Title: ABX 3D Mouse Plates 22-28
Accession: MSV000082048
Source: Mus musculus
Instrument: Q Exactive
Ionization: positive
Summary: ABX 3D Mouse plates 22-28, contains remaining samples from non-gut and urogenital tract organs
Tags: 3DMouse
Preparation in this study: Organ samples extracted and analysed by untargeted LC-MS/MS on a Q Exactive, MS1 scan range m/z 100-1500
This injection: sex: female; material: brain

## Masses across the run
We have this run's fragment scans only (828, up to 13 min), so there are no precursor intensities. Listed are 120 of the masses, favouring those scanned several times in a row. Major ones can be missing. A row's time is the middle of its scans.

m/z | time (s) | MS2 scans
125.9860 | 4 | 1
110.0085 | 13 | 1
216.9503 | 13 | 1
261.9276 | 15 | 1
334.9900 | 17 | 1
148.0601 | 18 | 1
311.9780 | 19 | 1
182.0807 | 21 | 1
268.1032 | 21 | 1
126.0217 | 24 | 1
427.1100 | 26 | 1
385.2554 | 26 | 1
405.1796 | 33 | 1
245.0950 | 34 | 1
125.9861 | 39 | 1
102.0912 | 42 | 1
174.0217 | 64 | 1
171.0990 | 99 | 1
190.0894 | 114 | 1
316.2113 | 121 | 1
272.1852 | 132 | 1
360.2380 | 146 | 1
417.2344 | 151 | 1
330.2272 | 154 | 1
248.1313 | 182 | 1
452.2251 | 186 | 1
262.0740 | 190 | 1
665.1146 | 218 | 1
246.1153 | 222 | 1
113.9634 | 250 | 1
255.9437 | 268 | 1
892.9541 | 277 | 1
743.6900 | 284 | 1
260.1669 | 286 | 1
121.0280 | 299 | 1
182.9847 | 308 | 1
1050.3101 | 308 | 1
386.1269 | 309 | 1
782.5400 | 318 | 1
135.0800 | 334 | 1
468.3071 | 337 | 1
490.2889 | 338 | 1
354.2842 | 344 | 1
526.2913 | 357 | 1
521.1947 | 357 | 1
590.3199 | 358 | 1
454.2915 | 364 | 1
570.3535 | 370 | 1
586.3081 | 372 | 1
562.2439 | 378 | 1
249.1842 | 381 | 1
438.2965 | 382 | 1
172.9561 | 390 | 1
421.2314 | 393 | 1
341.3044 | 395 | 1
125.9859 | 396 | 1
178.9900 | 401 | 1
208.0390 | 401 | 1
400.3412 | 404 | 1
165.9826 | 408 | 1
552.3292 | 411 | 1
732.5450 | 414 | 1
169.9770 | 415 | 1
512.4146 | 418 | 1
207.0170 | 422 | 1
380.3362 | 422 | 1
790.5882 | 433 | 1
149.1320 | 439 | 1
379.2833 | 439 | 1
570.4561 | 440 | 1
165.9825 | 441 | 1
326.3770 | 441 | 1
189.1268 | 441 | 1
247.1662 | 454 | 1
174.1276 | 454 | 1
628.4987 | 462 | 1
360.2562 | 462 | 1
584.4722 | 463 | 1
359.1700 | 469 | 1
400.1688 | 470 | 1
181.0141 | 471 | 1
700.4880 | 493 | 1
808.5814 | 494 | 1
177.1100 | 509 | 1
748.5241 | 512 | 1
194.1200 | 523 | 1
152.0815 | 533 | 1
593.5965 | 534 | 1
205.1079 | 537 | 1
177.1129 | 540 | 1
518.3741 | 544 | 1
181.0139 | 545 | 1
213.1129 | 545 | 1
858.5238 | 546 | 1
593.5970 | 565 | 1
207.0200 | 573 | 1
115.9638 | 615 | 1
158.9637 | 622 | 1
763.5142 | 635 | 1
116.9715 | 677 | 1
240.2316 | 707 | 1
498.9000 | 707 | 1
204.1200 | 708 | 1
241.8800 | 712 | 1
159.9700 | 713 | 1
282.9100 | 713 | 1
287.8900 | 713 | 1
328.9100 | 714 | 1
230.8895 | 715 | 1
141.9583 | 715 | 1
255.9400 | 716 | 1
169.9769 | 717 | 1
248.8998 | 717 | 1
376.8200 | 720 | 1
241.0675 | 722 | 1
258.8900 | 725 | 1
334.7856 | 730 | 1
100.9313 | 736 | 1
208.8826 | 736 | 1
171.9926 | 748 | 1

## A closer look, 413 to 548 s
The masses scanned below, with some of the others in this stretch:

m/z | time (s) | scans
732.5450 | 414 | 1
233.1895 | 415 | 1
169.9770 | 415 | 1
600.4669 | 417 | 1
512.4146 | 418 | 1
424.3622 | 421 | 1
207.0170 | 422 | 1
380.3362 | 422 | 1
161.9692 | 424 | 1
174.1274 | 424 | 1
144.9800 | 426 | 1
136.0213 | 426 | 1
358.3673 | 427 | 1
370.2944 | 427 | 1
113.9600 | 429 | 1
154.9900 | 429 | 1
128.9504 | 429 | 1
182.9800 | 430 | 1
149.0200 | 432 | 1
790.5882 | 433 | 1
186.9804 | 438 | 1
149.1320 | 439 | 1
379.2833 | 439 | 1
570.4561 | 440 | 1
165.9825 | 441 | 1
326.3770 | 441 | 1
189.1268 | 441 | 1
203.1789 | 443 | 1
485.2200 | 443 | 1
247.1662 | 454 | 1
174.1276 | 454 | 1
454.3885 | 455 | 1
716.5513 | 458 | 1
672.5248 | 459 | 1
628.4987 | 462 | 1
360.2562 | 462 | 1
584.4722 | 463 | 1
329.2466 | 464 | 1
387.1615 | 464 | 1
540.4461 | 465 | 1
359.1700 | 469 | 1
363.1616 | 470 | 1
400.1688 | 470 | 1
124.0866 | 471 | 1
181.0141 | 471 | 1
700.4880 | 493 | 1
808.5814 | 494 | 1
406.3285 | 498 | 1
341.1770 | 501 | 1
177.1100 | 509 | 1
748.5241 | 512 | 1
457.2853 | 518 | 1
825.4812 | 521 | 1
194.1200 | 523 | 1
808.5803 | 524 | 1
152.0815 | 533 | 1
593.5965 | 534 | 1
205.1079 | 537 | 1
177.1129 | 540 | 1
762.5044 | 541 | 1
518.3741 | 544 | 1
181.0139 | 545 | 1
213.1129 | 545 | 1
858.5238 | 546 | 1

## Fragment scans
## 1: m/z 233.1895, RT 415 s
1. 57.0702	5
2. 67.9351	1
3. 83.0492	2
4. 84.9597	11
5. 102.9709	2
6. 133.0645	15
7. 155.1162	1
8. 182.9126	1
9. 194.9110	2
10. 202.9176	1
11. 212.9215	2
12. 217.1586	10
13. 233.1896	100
C16H25O+; most likely C16H24O as [M+H]+. No structure assigned. (p = 0.94).
Candidates for C16H24O [M+H]+, with the chance of each: p-Octylacetophenone, CCCCCCCCc1ccc(C(C)=O)cc1 (0.48) | not listed (0.52)
Peak formulas, by exact mass: 57.0702: C4H9+ | 83.0492: C5H7O+ | 133.0645: C9H9O+ | 217.1586: C15H21O+ (loss of CH4) | 233.1896: C16H25O+ precursor

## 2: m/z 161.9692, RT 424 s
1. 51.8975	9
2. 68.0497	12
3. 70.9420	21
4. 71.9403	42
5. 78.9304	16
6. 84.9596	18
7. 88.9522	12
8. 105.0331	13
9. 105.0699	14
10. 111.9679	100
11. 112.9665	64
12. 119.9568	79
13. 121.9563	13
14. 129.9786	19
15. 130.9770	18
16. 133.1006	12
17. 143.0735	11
Likely inorganic or metal-containing ion. (p = 0.80)

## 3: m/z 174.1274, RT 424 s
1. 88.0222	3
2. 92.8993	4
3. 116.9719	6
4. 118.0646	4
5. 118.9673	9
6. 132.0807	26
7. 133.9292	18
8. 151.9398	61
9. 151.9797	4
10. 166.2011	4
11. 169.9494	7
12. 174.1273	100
Ion formula C12H16N+; adduct and structure open. This scan alone may not settle the call.

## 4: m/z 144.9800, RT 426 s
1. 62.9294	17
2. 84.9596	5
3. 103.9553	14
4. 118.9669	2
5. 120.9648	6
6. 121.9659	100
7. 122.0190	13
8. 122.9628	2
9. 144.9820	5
Likely inorganic or metal-containing ion. (p = 0.80)

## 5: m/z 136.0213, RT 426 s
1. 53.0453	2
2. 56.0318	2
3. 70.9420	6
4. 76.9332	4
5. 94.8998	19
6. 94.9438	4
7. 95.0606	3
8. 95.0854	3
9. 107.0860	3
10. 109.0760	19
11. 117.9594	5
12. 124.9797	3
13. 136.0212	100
Likely inorganic or metal-containing ion. This scan alone may not settle the call. (p = 0.78)

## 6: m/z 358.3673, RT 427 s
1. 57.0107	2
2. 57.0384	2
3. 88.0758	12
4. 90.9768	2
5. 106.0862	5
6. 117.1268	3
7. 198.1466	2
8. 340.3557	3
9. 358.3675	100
Ion formula C22H48NO2+; adduct and structure open. (p = 1.00).
Peak formulas, by exact mass: 88.0758: C4H10NO+ | 106.0862: C4H12NO2+ | 117.1268: C7H17O+ | 340.3557: C22H46NO+ (loss of H2O) | 358.3675: C22H48NO2+ precursor

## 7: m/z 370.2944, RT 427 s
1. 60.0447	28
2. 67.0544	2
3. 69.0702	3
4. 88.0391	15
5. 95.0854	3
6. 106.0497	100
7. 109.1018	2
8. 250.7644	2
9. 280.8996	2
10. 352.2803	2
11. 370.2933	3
Ion formula C21H40NO4+; adduct and structure open. (p = 1.00). Likely class: Carboxylic acids and derivatives.
Peak formulas, by exact mass: 60.0447: C2H6NO+ | 88.0391: C3H6NO2+ | 106.0497: C3H8NO3+ | 370.2933: C21H40NO4+ precursor

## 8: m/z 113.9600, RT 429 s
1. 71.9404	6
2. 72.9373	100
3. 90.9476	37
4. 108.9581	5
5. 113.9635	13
Likely inorganic or metal-containing ion. (p = 0.80)

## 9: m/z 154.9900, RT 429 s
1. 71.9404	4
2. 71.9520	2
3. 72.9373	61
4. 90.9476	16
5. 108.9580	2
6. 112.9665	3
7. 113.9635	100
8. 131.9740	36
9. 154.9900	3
Likely inorganic or metal-containing ion. (p = 0.80)

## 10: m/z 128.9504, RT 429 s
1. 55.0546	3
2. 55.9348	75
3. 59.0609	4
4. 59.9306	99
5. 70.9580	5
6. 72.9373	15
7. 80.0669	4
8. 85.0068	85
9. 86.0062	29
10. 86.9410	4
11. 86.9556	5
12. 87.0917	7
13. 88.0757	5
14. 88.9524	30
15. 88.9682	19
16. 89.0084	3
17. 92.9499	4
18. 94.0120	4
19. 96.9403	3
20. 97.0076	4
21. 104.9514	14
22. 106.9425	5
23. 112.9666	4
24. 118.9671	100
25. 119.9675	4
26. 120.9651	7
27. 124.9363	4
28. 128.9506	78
Likely inorganic or metal-containing ion. (p = 0.80)

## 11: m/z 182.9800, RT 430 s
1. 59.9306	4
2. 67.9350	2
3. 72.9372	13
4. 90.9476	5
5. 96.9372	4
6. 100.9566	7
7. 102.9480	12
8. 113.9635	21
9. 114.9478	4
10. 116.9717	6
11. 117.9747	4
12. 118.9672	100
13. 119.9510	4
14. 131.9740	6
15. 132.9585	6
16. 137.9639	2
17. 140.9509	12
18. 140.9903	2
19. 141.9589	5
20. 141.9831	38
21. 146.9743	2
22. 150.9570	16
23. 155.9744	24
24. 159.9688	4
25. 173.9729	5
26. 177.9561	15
Likely inorganic or metal-containing ion. (p = 0.80)

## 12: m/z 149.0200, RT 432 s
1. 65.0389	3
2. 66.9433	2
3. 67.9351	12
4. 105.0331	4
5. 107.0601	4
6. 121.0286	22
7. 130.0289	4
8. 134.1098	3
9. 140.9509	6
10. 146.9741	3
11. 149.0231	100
Tentative composition C8H5O3+.

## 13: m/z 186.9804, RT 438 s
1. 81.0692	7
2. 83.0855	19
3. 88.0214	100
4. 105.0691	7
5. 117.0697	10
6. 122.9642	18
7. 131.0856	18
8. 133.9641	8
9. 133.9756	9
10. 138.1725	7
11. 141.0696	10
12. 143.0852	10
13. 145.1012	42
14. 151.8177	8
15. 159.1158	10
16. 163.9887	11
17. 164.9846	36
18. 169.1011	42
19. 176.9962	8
Likely inorganic or metal-containing ion. This scan alone may not settle the call. (p = 0.78)

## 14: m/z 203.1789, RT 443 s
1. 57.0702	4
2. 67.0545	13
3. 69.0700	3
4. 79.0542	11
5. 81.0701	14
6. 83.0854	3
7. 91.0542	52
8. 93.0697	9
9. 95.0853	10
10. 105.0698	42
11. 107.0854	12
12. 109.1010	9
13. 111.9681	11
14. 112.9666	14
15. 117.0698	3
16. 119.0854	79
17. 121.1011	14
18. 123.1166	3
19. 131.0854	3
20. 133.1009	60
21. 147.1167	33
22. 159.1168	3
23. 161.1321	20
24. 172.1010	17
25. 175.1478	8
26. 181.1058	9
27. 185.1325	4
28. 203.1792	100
Ion formula C15H23+; adduct and structure open. (p = 1.00).
Peak formulas, by exact mass: 57.0702: C4H9+ | 67.0545: C5H7+ | 79.0542: C6H7+ | 81.0701: C6H9+ | 83.0854: C6H11+ | 91.0542: C7H7+ | 93.0697: C7H9+ | 95.0853: C7H11+ | 105.0698: C8H9+ (loss of C7H14) | 107.0854: C8H11+ (loss of C7H12) | 109.1010: C8H13+ (loss of C7H10) | 119.0854: C9H11+ (loss of C6H12) | 121.1011: C9H13+ (loss of C6H10) | 133.1009: C10H13+ (loss of C5H10) | 147.1167: C11H15+ (loss of C4H8) | 161.1321: C12H17+ (loss of C3H6) | 175.1478: C13H19+ (loss of C2H4) | 203.1792: C15H23+ precursor

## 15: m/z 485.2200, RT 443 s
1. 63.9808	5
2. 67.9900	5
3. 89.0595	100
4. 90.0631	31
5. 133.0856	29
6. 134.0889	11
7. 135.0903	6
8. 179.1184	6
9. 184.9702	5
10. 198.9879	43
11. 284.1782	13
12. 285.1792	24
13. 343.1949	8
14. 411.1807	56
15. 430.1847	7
Small ions: 133.0856 C6H13O3+, 89.0595 C4H9O2+. Possible markers: 133.0856 (polyethylene glycol unit), 89.0595 (polyethylene glycol unit).

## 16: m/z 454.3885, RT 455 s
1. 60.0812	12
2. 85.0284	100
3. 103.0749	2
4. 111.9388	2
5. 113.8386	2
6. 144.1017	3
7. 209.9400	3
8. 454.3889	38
Ion formula C27H52NO4+; adduct and structure open. (p = 1.00). Likely class: Fatty Acyls.
Peak formulas, by exact mass: 60.0812: C3H10N+ | 85.0284: C4H5O2+ | 454.3889: C27H52NO4+ precursor

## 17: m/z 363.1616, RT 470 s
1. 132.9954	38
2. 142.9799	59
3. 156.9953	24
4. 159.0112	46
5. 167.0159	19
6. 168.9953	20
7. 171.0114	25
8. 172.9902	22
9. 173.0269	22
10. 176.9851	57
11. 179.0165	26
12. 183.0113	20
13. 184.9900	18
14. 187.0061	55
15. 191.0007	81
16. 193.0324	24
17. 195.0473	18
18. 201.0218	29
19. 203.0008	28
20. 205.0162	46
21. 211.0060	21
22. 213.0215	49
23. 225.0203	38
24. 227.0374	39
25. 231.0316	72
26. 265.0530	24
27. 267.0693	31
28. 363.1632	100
Ranked ion formulas (unconfirmed): C20H25ClFN2O+, score 0.22.

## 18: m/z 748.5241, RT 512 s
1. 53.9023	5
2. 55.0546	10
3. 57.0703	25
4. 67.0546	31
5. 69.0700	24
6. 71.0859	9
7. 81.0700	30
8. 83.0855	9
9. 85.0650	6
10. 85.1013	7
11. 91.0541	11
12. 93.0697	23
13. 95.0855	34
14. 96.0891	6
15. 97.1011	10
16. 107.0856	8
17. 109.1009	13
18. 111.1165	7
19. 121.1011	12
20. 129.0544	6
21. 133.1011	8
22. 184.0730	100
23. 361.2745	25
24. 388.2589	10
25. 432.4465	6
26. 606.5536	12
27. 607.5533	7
Tentative composition C43H75NO7P+. This scan alone may not settle the call. (p = 0.71).
Peak formulas, by exact mass: 55.0546: C4H7+ | 57.0703: C4H9+ | 67.0546: C5H7+ | 69.0700: C5H9+ | 71.0859: C5H11+ | 81.0700: C6H9+ | 83.0855: C6H11+ | 85.0650: C5H9O+ | 85.1013: C6H13+ | 91.0541: C7H7+ | 93.0697: C7H9+ | 95.0855: C7H11+ | 97.1011: C7H13+ | 107.0856: C8H11+ | 109.1009: C8H13+ | 111.1165: C8H15+ | 121.1011: C9H13+ | 129.0544: C6H9O3+ | 133.1011: C10H13+ | 184.0730: C5H15NO4P+ | 361.2745: C23H37O3+ | 388.2589: C20H39NO4P+

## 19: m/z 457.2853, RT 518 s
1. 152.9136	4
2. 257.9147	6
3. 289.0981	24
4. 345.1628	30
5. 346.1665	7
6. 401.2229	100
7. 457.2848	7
C28H42O3P+; most likely C28H41O3P as [M+H]+. No structure assigned. (p = 0.71).
Candidates for C28H41O3P [M+H]+, with the chance of each: CC(C)(C)c1cc(C(C)(C)C)c2op(O)oc3c(C(C)(C)C)cc(C(C)(C)C)cc3c2c1 (0.27) | not listed (0.73)
Peak formulas, by exact mass: 289.0981: C16H18O3P+ | 401.2229: C24H34O3P+ (loss of C4H8) | 457.2848: C28H42O3P+ precursor

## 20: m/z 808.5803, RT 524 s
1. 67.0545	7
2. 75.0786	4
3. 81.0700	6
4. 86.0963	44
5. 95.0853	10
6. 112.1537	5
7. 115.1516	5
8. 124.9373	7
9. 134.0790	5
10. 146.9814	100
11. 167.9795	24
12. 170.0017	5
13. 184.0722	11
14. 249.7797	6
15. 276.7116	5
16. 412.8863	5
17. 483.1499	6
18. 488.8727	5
C44H84NNaO8P+; most likely C44H84NO8P as [M+Na]+. No structure assigned. (p = 0.80). Likely class: Glycerophospholipids.
Peak formulas, by exact mass: 67.0545: C5H7+ | 81.0700: C6H9+ | 86.0963: C5H12N+ | 95.0853: C7H11+ | 146.9814: C2H5NaO4P+

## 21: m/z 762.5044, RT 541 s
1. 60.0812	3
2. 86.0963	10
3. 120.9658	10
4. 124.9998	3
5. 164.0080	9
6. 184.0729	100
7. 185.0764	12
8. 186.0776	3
Tentative composition C41H74NNaO8P+. (p = 0.78). Likely class: Glycerophospholipids.
Peak formulas, by exact mass: 86.0963: C5H12N+ | 164.0080: C2H8NNaO4P+

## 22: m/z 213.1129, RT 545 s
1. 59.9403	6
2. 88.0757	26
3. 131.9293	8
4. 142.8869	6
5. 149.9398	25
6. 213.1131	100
Likely inorganic or metal-containing ion. This scan alone may not settle the call. (p = 0.78)

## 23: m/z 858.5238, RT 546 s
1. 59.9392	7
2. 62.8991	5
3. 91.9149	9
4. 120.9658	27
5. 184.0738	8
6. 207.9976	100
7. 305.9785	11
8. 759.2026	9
C46H78NNaO10P+; most likely C46H78NO10P as [M+Na]+. No structure assigned. (p = 0.80).
Peak formulas, by exact mass: 207.9976: C3H8NNaO6P+

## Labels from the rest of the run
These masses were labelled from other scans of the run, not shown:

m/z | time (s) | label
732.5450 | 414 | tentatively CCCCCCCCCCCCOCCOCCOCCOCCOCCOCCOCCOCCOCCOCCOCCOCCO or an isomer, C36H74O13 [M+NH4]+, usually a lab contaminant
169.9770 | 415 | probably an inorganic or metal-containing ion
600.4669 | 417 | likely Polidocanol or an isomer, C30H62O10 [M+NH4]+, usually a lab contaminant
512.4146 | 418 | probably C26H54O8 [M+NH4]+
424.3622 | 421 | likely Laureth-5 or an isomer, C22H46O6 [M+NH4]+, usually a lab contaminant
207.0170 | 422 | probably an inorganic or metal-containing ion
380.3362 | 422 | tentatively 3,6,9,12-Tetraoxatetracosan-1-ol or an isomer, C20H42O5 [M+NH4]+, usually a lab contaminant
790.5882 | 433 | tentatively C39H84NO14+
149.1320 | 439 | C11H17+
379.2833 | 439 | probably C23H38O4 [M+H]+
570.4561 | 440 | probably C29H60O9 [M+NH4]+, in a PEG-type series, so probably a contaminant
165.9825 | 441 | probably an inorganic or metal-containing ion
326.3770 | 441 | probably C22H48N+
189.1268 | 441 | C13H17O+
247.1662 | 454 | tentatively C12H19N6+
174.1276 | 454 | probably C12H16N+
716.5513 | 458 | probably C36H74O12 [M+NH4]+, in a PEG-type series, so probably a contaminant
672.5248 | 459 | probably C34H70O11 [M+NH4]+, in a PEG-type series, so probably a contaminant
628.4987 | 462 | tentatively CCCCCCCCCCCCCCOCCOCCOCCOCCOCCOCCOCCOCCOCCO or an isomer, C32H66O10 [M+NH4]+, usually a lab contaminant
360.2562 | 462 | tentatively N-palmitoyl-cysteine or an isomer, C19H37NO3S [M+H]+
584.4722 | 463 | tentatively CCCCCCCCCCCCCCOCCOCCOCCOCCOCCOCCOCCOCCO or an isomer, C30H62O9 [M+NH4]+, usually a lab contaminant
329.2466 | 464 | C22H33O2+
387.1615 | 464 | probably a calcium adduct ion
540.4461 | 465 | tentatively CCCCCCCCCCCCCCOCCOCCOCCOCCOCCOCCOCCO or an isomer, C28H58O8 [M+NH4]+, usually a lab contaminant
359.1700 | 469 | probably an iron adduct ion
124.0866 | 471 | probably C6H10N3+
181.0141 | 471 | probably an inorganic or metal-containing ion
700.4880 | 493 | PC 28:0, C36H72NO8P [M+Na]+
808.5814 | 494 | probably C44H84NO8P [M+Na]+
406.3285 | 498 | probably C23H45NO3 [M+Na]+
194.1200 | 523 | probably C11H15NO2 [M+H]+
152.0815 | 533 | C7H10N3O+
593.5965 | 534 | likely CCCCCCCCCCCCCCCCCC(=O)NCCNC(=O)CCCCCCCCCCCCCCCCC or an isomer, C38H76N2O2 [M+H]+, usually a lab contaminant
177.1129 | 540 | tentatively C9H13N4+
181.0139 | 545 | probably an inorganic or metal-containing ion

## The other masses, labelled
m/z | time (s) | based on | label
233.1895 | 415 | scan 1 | probably C16H24O [M+H]+
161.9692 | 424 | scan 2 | probably an inorganic or metal-containing ion
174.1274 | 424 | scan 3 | probably C12H16N+
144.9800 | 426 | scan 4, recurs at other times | probably an inorganic or metal-containing ion (perhaps background, or a peak's tail)
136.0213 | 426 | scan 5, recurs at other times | probably an inorganic or metal-containing ion (perhaps background, or a peak's tail)
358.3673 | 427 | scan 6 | C22H48NO2+
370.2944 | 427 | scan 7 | C21H40NO4+
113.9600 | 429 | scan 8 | probably an inorganic or metal-containing ion
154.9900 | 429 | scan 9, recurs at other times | probably an inorganic or metal-containing ion (perhaps background, or a peak's tail)
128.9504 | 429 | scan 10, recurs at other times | probably an inorganic or metal-containing ion (perhaps background, or a peak's tail)
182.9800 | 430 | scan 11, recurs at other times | probably an inorganic or metal-containing ion (perhaps background, or a peak's tail)
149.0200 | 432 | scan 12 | tentatively C8H5O3+
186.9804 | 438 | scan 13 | probably an inorganic or metal-containing ion
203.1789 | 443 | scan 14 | C15H23+
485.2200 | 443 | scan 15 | unknown
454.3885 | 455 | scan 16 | C27H52NO4+
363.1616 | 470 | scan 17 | unknown
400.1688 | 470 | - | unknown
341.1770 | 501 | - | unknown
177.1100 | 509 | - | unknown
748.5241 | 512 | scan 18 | tentatively C43H75NO7P+
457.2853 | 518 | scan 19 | probably C28H41O3P [M+H]+
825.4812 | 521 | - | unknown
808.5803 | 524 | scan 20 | probably C44H84NO8P [M+Na]+
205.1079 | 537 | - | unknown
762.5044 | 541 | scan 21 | tentatively C41H74NNaO8P+
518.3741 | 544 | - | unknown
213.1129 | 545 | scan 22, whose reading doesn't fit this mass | unknown
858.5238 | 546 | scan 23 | probably C46H78NO10P [M+Na]+